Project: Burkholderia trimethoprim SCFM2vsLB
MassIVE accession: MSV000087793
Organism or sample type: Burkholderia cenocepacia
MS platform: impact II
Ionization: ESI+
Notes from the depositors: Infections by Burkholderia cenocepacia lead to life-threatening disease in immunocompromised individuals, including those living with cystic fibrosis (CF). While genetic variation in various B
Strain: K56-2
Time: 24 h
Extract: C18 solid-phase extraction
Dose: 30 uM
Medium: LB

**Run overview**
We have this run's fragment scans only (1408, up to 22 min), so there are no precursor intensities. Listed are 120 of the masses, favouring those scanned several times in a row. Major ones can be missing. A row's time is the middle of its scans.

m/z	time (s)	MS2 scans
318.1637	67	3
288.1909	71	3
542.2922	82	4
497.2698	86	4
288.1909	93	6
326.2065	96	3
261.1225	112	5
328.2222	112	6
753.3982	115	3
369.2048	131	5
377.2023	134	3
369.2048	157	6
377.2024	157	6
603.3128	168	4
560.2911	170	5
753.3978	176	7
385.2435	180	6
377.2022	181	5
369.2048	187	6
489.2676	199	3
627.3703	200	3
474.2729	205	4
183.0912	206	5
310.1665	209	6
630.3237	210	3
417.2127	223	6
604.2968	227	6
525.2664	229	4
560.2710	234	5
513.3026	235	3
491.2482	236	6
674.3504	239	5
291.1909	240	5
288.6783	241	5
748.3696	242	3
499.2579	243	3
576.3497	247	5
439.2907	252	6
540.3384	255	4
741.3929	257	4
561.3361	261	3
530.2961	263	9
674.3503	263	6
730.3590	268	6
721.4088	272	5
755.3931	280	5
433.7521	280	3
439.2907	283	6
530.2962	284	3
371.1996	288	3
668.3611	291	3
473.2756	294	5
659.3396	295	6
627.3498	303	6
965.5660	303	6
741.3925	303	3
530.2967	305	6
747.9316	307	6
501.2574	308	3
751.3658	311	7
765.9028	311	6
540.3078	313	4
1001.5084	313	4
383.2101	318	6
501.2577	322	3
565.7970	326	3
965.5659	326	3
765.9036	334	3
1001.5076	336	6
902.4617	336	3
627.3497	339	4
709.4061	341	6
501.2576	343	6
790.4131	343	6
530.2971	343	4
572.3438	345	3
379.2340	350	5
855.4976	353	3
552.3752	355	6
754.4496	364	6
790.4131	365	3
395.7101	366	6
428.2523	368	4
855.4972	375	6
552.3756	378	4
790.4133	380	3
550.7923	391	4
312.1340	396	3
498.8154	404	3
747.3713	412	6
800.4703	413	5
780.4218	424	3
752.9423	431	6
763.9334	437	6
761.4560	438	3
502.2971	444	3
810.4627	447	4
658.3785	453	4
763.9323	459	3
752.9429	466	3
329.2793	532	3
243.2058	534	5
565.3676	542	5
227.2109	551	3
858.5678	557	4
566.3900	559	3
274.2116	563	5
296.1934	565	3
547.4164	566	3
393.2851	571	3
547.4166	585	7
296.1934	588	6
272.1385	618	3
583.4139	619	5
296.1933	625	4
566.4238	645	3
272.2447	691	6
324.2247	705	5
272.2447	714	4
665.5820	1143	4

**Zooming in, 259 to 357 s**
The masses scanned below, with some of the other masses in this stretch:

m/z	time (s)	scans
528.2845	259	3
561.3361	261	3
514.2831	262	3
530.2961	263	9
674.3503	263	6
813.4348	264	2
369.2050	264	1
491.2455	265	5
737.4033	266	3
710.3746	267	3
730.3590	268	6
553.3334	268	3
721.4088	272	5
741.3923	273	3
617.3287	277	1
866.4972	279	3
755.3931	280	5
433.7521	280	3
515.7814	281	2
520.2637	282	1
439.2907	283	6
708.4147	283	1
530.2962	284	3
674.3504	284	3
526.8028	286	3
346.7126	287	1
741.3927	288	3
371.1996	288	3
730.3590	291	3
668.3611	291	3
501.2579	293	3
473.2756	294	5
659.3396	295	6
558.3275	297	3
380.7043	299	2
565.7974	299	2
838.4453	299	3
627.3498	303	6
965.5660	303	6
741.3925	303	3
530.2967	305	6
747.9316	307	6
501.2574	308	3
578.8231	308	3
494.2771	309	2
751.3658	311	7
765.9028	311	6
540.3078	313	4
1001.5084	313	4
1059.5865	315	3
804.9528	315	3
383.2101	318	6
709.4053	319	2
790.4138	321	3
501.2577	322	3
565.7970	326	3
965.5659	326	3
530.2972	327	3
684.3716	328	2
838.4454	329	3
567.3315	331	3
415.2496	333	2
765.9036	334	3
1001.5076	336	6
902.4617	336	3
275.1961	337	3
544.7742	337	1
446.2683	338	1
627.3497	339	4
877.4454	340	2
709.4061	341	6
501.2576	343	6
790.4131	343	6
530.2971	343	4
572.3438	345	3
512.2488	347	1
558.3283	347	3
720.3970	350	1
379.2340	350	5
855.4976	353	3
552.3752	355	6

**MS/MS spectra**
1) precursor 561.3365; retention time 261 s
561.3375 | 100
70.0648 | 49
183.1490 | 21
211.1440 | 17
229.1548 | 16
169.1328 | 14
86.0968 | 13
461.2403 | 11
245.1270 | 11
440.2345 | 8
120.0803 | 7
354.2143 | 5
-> Formula candidates: C27H49N2O10+ 0.52. Under C27H49N2O10+: assigned product ions: 229.1548 C11H21N2O3+, 211.1440 C11H19N2O2+, 183.1490 C10H19N2O+, 169.1328 C9H17N2O+, 120.0803 C8H10N+, 86.0968 C5H12N+, 70.0648 C4H8N+. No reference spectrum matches.

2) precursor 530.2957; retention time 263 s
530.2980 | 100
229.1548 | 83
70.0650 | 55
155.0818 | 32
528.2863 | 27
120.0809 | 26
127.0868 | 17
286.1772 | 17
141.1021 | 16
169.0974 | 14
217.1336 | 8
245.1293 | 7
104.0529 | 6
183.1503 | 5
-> [M+H]+ of C27H39N5O6; a weak lead is CCC(C)C(NC(=O)C1CCCN1C(=O)CNC(=O)C1CCCN1C(=O)C(N)Cc1ccccc1)C(=O)O or something close to it. Confidence 0.52. Class: Polypeptides.
Annotated peaks:
  70.0650 C4H8N+
  120.0809 C8H10N+
  127.0868 C6H11N2O+
  141.1021 C7H13N2O+
  155.0818 C7H11N2O2+
  169.0974 C8H13N2O2+
  217.1336 C13H17N2O+
  229.1548 C11H21N2O3+
  530.2980 precursor
Ranked candidates for C27H39N5O6 [M+H]+:
  CCC(C)C(NC(=O)C1CCCN1C(=O)CNC(=O)C1CCCN1C(=O)C(N)Cc1ccccc1)C(=O)O 0.26
  CC(C)CC(NC(=O)C1CCCN1C(=O)CNC(=O)C1CCCN1C(=O)C(N)Cc1ccccc1)C(=O)O (in silico) 0.06
  none of these 0.68

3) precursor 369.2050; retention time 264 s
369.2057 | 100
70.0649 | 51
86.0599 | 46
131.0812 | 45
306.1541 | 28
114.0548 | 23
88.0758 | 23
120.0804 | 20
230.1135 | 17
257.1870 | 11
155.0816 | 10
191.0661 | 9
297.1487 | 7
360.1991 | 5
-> By mass alone: 155.0816 C7H11N2O2+, 131.0812 C5H11N2O2+, 120.0804 C8H10N+, 114.0548 C5H8NO2+, 88.0758 C4H10NO+, 86.0599 C4H8NO+, 70.0649 C4H8N+. Formula: undetermined. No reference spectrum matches.

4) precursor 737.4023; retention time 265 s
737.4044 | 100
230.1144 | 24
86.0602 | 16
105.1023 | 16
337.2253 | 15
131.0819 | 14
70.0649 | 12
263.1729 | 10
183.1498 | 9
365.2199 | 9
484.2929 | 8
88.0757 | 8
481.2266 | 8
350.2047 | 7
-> By mass alone: 131.0819 C5H11N2O2+, 105.1023 C4H13N2O+, 88.0757 C4H10NO+, 86.0602 C4H8NO+, 70.0649 C4H8N+. Formula: undetermined. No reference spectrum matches.

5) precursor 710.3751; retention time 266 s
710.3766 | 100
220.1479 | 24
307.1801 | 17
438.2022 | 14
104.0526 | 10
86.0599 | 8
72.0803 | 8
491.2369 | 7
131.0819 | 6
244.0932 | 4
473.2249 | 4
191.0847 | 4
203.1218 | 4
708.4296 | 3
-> Likely formula C29H55N7O11S ([M+H]+, ion C29H56N7O11S+). Confidence 0.74.
Annotated peaks:
  72.0803 C4H10N+
  86.0599 C4H8NO+
  104.0526 C4H10NS+
  131.0819 C5H11N2O2+
  203.1218 C9H19N2OS+
  220.1479 C9H22N3OS+
  438.2022 C16H32N5O7S+
  491.2369 C17H39N4O10S+
  710.3766 precursor

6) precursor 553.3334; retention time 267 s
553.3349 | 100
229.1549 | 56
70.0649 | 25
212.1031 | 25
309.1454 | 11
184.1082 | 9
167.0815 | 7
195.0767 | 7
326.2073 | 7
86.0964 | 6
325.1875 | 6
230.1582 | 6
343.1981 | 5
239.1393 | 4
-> Likely formula C26H44N6O7 ([M+H]+, ion C26H45N6O7+). Confidence 0.95.
Annotated peaks:
  70.0649 C4H8N+
  86.0964 C5H12N+
  167.0815 C8H11N2O2+
  184.1082 C8H14N3O2+
  195.0767 C9H11N2O3+
  212.1031 C9H14N3O3+
  229.1549 C11H21N2O3+
  239.1393 C12H19N2O3+
  325.1875 C15H25N4O4+
  326.2073 C16H28N3O4+
  343.1981 C15H27N4O5+
  553.3349 precursor

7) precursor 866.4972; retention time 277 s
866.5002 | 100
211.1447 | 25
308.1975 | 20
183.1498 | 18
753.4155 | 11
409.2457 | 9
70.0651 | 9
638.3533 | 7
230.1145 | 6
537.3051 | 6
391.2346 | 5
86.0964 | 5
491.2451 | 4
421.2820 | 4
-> [M+H]+ of C40H67N9O12; a weak lead is CCC(C)C(N)C(=O)N1CCCC1C(=O)N1CCCC1C(=O)NC(CC(C)C)C(=O)NC(C(=O)NC(CCC(N)=O)C(=O)NC(C(=O)N1CCCC1C(=O)O)C(C)O)C(C)O or something close to it. Confidence 0.51. Class: Polypeptides.
Annotated peaks:
  70.0651 C4H8N+
  86.0964 C5H12N+
  183.1498 C10H19N2O+
  211.1447 C11H19N2O2+
  230.1145 C10H12N7+
  409.2457 C21H29N8O+
  421.2820 C23H33N8+
  491.2451 C19H35N6O9+
  638.3533 C33H52NO11+
  866.5002 precursor
Ranked candidates for C40H67N9O12 [M+H]+:
  CCC(C)C(N)C(=O)N1CCCC1C(=O)N1CCCC1C(=O)NC(CC(C)C)C(=O)NC(C(=O)NC(CCC(N)=O)C(=O)NC(C(=O)N1CCCC1C(=O)O)C(C)O)C(C)O 0.12
  none of these 0.88

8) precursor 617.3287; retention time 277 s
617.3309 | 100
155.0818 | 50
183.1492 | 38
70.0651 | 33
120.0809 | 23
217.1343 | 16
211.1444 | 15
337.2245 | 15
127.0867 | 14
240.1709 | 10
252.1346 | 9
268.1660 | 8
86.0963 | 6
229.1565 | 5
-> Likely formula C30H44N6O8 ([M+H]+, ion C30H45N6O8+). Confidence 0.97. Class: Polypeptides.
Annotated peaks:
  70.0651 C4H8N+
  86.0963 C5H12N+
  120.0809 C8H10N+
  127.0867 C6H11N2O+
  155.0818 C7H11N2O2+
  183.1492 C10H19N2O+
  211.1444 C11H19N2O2+
  240.1709 C12H22N3O2+
  252.1346 C12H18N3O3+
  268.1660 C13H22N3O3+
  337.2245 C19H31NO4+•
  617.3309 precursor
Ranked candidates for C30H44N6O8 [M+H]+:
  CCC(C)C(NC(=O)C1CCCN1C(=O)CNC(=O)C1CCCN1C(=O)C(N)Cc1ccccc1)C(=O)NC(CO)C(=O)O (in silico) 0.06
  CC(C)CC(NC(=O)C1CCCN1C(=O)CNC(=O)C1CCCN1C(=O)C(N)Cc1ccccc1)C(=O)NC(CO)C(=O)O (in silico) 0.04
  none of these 0.90

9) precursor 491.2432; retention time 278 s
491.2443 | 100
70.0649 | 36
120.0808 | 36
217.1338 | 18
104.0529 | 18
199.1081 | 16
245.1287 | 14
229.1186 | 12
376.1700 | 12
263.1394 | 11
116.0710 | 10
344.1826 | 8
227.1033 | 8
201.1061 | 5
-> By mass alone: 120.0808 C8H10N+, 116.0710 C5H10NO2+, 70.0649 C4H8N+. Formula: undetermined. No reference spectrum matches.

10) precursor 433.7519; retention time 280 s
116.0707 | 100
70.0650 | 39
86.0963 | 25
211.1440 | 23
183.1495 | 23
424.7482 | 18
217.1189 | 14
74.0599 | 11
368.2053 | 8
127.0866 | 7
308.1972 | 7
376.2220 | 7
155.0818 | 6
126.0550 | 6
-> By mass alone: 155.0818 C7H11N2O2+, 127.0866 C6H11N2O+, 126.0550 C6H8NO2+, 116.0707 C5H10NO2+, 86.0963 C5H12N+, 74.0599 C3H8NO+, 70.0650 C4H8N+. Formula: undetermined. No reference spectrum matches.

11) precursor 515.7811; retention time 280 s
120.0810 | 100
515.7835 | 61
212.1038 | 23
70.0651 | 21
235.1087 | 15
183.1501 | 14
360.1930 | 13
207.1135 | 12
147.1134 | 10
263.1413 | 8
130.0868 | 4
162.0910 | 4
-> By mass alone: 120.0810 C8H10N+, 70.0651 C4H8N+. Formula: undetermined. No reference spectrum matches.

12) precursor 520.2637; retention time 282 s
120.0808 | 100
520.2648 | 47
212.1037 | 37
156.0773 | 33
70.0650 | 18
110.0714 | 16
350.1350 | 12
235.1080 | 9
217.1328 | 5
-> By mass alone: 120.0808 C8H10N+, 110.0714 C5H8N3+, 70.0650 C4H8N+. Formula: undetermined. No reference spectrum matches.

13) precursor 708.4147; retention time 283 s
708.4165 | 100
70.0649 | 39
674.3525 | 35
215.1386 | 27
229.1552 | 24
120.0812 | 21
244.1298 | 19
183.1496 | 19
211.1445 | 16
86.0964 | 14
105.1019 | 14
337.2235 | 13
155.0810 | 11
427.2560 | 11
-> By mass alone: 155.0810 C7H11N2O2+, 120.0812 C8H10N+, 105.1019 C4H13N2O+, 86.0964 C5H12N+, 70.0649 C4H8N+. Formula: undetermined. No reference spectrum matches.

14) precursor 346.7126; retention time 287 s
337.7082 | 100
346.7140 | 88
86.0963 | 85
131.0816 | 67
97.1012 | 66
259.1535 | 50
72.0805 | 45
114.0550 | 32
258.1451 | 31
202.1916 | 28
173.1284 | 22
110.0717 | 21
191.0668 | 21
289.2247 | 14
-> By mass alone: 131.0816 C5H11N2O2+, 114.0550 C5H8NO2+, 97.1012 C7H13+, 86.0963 C5H12N+, 72.0805 C4H10N+. Formula: undetermined. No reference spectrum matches.

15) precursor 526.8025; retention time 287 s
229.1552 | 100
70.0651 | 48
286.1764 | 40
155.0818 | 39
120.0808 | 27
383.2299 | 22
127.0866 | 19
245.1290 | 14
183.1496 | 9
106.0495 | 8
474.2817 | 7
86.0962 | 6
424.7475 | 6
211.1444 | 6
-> By mass alone: 155.0818 C7H11N2O2+, 127.0866 C6H11N2O+, 120.0808 C8H10N+, 106.0495 C3H8NO3+, 86.0962 C5H12N+, 70.0651 C4H8N+. Formula: undetermined. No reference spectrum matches.

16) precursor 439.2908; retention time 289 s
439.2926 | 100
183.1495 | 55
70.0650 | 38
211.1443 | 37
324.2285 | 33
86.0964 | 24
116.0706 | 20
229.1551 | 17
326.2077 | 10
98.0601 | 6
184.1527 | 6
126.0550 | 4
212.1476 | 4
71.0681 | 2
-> Likely formula C22H38N4O5 ([M+H]+, ion C22H39N4O5+). Confidence 0.98. Class: Polypeptides.
Annotated peaks:
  70.0650 C4H8N+
  86.0964 C5H12N+
  98.0601 C5H8NO+
  116.0706 C5H10NO2+
  126.0550 C6H8NO2+
  183.1495 C10H19N2O+
  211.1443 C11H19N2O2+
  229.1551 C11H21N2O3+
  324.2285 C17H30N3O3+
  326.2077 C16H28N3O4+
  439.2926 precursor
Ranked candidates for C22H38N4O5 [M+H]+:
  CC(C)CC(N)C(=O)N1CCCC1C(=O)NC(CC(C)C)C(=O)N1CCCC1C(=O)O (in silico) 0.07
  CCC(C)C(N)C(=O)N1CCCC1C(=O)NC(CC(C)C)C(=O)N1CCCC1C(=O)O (in silico) 0.04
  CCC(C)C(NC(=O)C1CCCN1C(=O)C(N)CC(C)C)C(=O)N1CCCC1C(=O)O (in silico) 0.03
  none of these 0.86

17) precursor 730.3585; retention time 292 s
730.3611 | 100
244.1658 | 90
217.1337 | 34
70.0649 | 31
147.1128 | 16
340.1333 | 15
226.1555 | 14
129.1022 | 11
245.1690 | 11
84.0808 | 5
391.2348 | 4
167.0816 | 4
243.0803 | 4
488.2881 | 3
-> Likely formula C35H51N7O8S ([M+H]+, ion C35H52N7O8S+). Confidence 0.99. Class: Carboxylic acids and derivatives.
Annotated peaks:
  70.0649 C4H8N+
  84.0808 C5H10N+
  129.1022 C6H13N2O+
  147.1128 C6H15N2O2+
  167.0816 C8H11N2O2+
  217.1337 C13H17N2O+
  226.1555 C11H20N3O2+
  244.1658 C11H22N3O3+
  730.3611 precursor

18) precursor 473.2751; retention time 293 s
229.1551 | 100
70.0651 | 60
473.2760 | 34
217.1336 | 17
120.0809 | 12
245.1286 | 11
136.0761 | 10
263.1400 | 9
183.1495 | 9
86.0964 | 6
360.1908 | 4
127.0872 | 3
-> Likely formula C25H36N4O5 ([M+H]+, ion C25H37N4O5+). Confidence 0.94. Class: Polypeptides.
Annotated peaks:
  70.0651 C4H8N+
  86.0964 C5H12N+
  120.0809 C8H10N+
  136.0761 C8H10NO+
  183.1495 C10H19N2O+
  217.1336 C13H17N2O+
  229.1551 C11H21N2O3+
  245.1286 C14H17N2O2+
  360.1908 C19H26N3O4+
  473.2760 precursor
Ranked candidates for C25H36N4O5 [M+H]+:
  CCC(C)C(NC(=O)C1CCCN1C(=O)C(Cc1ccccc1)NC(=O)C1CCCN1)C(=O)O (in silico) 0.16
  CC(C)CC(NC(=O)C1CCCN1C(=O)C(Cc1ccccc1)NC(=O)C1CCCN1)C(=O)O (in silico) 0.05
  none of these 0.79

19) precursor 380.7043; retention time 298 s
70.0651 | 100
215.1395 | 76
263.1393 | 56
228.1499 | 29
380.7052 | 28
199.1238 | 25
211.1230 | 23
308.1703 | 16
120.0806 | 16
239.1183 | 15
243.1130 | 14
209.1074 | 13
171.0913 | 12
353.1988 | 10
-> By mass alone: 171.0913 C11H11N2+, 120.0806 C8H10N+, 70.0651 C4H8N+. Formula: undetermined. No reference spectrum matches.

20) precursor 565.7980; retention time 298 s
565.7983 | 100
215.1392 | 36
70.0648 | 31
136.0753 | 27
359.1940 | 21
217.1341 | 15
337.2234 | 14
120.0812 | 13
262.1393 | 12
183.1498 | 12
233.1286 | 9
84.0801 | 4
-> By mass alone: 136.0753 C8H10NO+, 120.0812 C8H10N+, 70.0648 C4H8N+. Formula: undetermined. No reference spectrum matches.

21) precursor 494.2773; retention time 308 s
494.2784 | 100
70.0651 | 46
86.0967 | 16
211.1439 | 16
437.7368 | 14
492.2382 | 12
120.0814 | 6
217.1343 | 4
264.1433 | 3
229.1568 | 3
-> By mass alone: 86.0967 C5H12N+, 70.0651 C4H8N+. Formula: undetermined. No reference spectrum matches.

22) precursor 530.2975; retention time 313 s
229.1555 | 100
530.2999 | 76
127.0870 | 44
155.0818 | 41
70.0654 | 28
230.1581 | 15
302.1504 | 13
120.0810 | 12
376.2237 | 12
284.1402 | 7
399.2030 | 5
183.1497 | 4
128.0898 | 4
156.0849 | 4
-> Likely formula C27H39N5O6 ([M+H]+, ion C27H40N5O6+). Confidence 1.00. Class: Polypeptides.
Annotated peaks:
  70.0654 C4H8N+
  120.0810 C8H10N+
  127.0870 C6H11N2O+
  155.0818 C7H11N2O2+
  183.1497 C10H19N2O+
  302.1504 C16H20N3O3+
  399.2030 C21H27N4O4+
  530.2999 precursor
Ranked candidates for C27H39N5O6 [M+H]+:
  CCC(C)C(NC(=O)C1CCCN1C(=O)C(Cc1ccccc1)NC(=O)C1CCCN1C(=O)CN)C(=O)O 0.49
  CC(C)CC(NC(=O)C1CCCN1C(=O)C(Cc1ccccc1)NC(=O)C1CCCN1C(=O)CN)C(=O)O 0.21
  none of these 0.30

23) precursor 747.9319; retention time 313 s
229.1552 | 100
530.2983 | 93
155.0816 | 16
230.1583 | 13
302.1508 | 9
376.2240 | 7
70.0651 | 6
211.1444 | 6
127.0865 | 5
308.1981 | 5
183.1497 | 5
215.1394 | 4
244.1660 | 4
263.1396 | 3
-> By mass alone: 155.0816 C7H11N2O2+, 127.0865 C6H11N2O+, 70.0651 C4H8N+. Formula: undetermined. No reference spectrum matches.

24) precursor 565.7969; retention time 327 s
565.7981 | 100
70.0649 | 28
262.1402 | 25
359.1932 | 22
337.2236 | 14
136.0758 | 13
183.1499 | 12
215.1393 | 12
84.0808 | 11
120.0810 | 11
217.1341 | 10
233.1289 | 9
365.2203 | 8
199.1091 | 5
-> By mass alone: 136.0758 C8H10NO+, 120.0810 C8H10N+, 84.0808 C5H10N+, 70.0649 C4H8N+. Formula: undetermined. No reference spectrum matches.

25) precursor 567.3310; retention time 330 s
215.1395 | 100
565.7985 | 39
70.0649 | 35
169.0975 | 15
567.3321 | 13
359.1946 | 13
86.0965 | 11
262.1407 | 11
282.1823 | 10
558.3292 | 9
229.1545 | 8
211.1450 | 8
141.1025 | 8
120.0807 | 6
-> By mass alone: 169.0975 C8H13N2O2+, 141.1025 C7H13N2O+, 120.0807 C8H10N+, 86.0965 C5H12N+, 70.0649 C4H8N+. Formula: undetermined. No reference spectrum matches.

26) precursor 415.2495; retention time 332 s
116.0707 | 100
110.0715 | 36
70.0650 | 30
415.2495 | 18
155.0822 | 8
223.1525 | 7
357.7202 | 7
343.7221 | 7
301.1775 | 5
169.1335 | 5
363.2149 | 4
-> By mass alone: 116.0707 C5H10NO2+, 110.0715 C5H8N3+, 70.0650 C4H8N+. Formula: undetermined. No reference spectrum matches.

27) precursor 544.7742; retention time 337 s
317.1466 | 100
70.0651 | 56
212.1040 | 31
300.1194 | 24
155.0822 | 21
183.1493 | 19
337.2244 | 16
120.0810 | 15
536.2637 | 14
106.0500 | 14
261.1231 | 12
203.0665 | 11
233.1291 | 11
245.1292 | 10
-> By mass alone: 120.0810 C8H10N+, 106.0500 C3H8NO3+, 70.0651 C4H8N+. Formula: undetermined. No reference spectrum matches.

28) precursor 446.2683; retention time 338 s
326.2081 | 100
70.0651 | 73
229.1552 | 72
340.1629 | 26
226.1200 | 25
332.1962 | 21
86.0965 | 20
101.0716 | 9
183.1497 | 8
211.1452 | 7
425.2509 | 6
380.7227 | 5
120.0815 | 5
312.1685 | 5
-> By mass alone: 86.0965 C5H12N+, 70.0651 C4H8N+. Formula: undetermined. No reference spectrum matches.

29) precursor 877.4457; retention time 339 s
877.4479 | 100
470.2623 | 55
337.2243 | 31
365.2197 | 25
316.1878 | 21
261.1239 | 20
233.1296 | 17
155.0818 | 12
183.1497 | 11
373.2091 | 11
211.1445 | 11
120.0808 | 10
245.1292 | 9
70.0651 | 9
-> Likely formula C44H60N8O11 ([M+H]+, ion C44H61N8O11+). Confidence 0.73.
Annotated peaks:
  70.0651 C4H8N+
  120.0808 C8H10N+
  155.0818 C7H11N2O2+
  183.1497 C10H19N2O+
  211.1445 C11H19N2O2+
  245.1292 C14H17N2O2+
  261.1239 C14H17N2O3+
  316.1878 C15H22N7O+
  365.2197 C19H25N8+
  877.4479 precursor

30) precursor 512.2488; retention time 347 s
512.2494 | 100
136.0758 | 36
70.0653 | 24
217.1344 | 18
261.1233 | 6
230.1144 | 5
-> By mass alone: 136.0758 C8H10NO+, 70.0653 C4H8N+. Formula candidates: C20H45NNaO8P2+ 0.12. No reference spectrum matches.

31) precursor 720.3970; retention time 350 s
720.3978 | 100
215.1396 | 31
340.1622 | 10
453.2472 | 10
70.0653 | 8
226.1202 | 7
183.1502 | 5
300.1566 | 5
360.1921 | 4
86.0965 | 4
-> By mass alone: 86.0965 C5H12N+, 70.0653 C4H8N+. Formula: undetermined. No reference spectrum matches.

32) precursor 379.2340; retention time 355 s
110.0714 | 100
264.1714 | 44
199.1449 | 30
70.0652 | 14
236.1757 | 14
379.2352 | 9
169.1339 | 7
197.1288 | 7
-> Likely formula C19H30N4O4 ([M+H]+, ion C19H31N4O4+). Confidence 0.83. Class: Carboxylic acids and derivatives.
Annotated peaks:
  70.0652 C4H8N+
  110.0714 C5H8N3+
  169.1339 C9H17N2O+
  197.1288 C10H17N2O2+
  236.1757 C13H22N3O+
  264.1714 C16H24O3+•
  379.2352 precursor
Ranked candidates for C19H30N4O4 [M+H]+:
  CCCCCCCC(=O)NC(Cc1cnc[nH]1)C(=O)N1CCCC1C(=O)O (in silico) 0.19
  none of these 0.81

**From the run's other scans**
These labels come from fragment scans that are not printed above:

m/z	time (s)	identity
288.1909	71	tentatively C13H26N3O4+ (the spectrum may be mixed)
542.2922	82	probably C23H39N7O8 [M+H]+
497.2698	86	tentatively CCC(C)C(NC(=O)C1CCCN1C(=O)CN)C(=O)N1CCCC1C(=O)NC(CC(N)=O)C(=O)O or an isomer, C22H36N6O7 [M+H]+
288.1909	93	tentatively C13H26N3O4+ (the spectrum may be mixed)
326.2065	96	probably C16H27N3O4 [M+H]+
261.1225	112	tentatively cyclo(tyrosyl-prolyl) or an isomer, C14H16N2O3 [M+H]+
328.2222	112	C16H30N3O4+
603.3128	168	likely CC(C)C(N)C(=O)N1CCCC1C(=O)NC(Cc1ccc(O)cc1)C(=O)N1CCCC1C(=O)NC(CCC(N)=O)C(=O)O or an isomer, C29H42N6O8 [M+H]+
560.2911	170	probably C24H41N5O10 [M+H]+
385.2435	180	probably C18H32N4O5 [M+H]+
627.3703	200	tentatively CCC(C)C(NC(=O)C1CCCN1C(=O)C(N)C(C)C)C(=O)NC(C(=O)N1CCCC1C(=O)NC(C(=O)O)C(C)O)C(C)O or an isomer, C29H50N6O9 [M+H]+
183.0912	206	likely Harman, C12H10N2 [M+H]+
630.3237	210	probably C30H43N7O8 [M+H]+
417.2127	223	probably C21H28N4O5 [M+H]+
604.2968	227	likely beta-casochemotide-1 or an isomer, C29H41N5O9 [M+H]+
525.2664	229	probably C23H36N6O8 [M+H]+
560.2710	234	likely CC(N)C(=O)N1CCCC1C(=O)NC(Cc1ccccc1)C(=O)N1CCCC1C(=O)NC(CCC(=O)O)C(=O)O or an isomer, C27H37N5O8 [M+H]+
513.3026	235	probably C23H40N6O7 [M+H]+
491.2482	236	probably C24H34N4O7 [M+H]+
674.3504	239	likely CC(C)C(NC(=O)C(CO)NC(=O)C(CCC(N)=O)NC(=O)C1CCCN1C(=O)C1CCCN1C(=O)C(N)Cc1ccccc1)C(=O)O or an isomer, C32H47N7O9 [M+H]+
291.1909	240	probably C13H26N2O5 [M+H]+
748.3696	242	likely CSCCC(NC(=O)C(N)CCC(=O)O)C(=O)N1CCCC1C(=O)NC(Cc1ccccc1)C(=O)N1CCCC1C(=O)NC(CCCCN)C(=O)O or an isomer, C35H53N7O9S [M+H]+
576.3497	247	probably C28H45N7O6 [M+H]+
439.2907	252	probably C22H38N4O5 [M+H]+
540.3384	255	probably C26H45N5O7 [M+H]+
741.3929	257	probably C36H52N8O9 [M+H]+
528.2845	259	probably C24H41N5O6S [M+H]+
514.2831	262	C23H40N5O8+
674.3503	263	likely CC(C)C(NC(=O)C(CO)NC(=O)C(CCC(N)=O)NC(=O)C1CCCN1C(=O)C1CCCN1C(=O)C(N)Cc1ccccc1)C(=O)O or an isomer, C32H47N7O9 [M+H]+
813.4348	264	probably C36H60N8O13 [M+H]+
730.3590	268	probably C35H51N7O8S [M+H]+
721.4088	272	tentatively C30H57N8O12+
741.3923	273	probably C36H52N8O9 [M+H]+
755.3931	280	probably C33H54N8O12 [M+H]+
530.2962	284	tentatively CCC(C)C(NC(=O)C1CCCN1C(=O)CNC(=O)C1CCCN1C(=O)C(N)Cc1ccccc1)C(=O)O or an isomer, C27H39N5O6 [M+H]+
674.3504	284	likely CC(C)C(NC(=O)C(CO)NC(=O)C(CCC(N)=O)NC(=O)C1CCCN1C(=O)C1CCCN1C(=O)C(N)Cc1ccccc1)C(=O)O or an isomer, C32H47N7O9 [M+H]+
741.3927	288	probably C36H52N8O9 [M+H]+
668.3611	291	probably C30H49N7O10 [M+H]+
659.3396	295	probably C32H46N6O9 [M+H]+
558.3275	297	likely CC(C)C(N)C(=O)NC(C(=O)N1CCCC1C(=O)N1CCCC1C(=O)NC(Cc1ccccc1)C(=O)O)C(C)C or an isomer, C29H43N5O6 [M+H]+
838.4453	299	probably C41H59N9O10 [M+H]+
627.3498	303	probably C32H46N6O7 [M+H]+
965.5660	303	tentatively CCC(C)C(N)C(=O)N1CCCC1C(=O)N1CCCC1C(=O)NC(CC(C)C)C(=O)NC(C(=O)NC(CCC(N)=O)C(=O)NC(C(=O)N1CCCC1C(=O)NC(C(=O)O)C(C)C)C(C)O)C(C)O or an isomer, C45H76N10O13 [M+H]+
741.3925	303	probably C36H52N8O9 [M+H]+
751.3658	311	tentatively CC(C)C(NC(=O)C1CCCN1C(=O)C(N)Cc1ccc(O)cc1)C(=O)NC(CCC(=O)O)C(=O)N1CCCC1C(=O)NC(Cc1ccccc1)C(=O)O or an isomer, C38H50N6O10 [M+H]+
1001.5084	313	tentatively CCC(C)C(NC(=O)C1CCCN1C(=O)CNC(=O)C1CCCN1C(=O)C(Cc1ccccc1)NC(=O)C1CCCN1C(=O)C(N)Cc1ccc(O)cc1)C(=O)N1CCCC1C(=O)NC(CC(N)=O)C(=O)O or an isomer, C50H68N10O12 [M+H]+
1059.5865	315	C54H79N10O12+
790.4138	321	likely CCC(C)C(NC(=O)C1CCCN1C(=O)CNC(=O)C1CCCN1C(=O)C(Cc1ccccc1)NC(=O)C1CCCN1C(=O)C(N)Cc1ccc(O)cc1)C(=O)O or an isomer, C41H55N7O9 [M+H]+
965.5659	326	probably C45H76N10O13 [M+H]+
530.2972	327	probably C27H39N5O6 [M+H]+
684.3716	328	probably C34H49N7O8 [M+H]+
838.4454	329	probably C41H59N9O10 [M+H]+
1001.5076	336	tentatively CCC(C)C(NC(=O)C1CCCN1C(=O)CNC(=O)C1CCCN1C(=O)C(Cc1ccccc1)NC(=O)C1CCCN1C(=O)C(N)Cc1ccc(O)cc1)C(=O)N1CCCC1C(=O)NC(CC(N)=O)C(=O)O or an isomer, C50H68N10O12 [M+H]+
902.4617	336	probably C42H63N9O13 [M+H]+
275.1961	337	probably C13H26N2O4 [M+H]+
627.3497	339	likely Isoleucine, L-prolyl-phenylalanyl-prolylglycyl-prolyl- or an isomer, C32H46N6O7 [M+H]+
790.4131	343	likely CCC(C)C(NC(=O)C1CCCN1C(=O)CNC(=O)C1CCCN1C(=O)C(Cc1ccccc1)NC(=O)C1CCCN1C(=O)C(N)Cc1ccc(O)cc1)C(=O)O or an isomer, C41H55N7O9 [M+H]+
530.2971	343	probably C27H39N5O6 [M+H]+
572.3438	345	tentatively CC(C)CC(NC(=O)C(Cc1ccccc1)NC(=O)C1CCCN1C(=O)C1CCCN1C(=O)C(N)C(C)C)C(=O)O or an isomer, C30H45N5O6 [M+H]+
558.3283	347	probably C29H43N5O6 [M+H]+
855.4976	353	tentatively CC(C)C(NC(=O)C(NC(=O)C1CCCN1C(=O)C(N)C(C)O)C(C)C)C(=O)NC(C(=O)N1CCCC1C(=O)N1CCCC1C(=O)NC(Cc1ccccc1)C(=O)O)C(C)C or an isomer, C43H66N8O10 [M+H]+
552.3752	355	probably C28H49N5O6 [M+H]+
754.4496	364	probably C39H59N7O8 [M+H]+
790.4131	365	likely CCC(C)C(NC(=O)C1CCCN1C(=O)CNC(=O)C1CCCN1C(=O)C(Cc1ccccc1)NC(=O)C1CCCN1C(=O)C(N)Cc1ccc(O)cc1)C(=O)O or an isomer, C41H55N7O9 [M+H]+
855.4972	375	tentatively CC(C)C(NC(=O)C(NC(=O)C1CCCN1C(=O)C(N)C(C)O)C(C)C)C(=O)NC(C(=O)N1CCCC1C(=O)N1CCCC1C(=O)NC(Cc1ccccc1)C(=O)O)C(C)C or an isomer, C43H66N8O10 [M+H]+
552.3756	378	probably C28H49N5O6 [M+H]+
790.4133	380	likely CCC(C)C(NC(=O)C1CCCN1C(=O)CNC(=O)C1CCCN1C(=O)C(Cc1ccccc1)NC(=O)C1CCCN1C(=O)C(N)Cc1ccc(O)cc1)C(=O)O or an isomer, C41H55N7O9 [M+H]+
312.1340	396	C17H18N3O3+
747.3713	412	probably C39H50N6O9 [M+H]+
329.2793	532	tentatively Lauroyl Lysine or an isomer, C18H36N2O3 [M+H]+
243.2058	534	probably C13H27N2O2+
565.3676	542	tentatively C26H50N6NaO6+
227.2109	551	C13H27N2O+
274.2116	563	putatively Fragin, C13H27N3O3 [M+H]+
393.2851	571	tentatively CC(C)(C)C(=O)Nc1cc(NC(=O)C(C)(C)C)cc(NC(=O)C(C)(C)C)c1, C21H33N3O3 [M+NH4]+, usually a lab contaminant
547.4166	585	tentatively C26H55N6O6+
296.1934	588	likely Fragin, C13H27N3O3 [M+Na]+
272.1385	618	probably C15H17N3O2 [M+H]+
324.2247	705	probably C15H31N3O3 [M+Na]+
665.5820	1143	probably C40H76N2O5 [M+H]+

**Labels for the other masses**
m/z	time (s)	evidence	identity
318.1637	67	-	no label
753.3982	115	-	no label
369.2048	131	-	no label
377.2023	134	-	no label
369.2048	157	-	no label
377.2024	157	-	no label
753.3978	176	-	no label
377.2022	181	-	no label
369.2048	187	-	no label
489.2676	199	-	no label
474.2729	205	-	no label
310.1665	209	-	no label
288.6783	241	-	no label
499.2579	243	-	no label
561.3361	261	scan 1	no label
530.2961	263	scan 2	tentatively CCC(C)C(NC(=O)C1CCCN1C(=O)CNC(=O)C1CCCN1C(=O)C(N)Cc1ccccc1)C(=O)O or an isomer, C27H39N5O6 [M+H]+
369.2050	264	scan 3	no label
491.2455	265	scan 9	no label
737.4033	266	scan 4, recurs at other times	no label (perhaps background, or a peak's tail)
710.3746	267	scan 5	probably C29H55N7O11S [M+H]+
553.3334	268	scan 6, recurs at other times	probably C26H44N6O7 [M+H]+ (perhaps background, or a peak's tail)
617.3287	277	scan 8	probably C30H44N6O8 [M+H]+
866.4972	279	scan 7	tentatively CCC(C)C(N)C(=O)N1CCCC1C(=O)N1CCCC1C(=O)NC(CC(C)C)C(=O)NC(C(=O)NC(CCC(N)=O)C(=O)NC(C(=O)N1CCCC1C(=O)O)C(C)O)C(C)O or an isomer, C40H67N9O12 [M+H]+
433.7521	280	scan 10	no label
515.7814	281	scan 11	no label
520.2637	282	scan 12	no label
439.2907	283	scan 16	probably C22H38N4O5 [M+H]+
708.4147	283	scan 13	no label
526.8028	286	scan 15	no label
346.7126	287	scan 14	no label
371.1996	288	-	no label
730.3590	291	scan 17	probably C35H51N7O8S [M+H]+
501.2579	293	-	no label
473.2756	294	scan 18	probably C25H36N4O5 [M+H]+
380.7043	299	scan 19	no label
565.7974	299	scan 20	no label
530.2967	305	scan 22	probably C27H39N5O6 [M+H]+
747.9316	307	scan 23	no label
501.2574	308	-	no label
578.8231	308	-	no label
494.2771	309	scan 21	no label
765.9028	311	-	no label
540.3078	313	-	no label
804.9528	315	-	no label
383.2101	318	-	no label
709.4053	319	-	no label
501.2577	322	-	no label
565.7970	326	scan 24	no label
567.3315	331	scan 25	no label
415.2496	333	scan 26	no label
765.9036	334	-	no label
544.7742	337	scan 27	no label
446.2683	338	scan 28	no label
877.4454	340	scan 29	probably C44H60N8O11 [M+H]+
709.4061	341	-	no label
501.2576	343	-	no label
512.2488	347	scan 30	no label
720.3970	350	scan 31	no label
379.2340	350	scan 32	probably C19H30N4O4 [M+H]+
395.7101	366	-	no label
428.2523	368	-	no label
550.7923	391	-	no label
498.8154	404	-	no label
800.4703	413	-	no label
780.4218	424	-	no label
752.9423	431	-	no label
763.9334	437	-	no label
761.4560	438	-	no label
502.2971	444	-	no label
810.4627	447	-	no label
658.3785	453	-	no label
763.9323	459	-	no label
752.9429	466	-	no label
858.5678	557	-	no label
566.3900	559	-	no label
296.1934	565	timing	probably [M+Na]+ of the molecule that gives 274.2116 (putatively Fragin)
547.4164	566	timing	probably [2M+H]+ of the molecule that gives 274.2116 (putatively Fragin)
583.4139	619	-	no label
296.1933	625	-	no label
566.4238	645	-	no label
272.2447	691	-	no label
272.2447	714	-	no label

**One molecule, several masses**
- At 563 s, 3 masses probably come from one molecule, putatively Fragin (C13H27N3O3): 274.2116 [M+H]+, 296.1934 [M+Na]+ and 547.4164 [2M+H]+.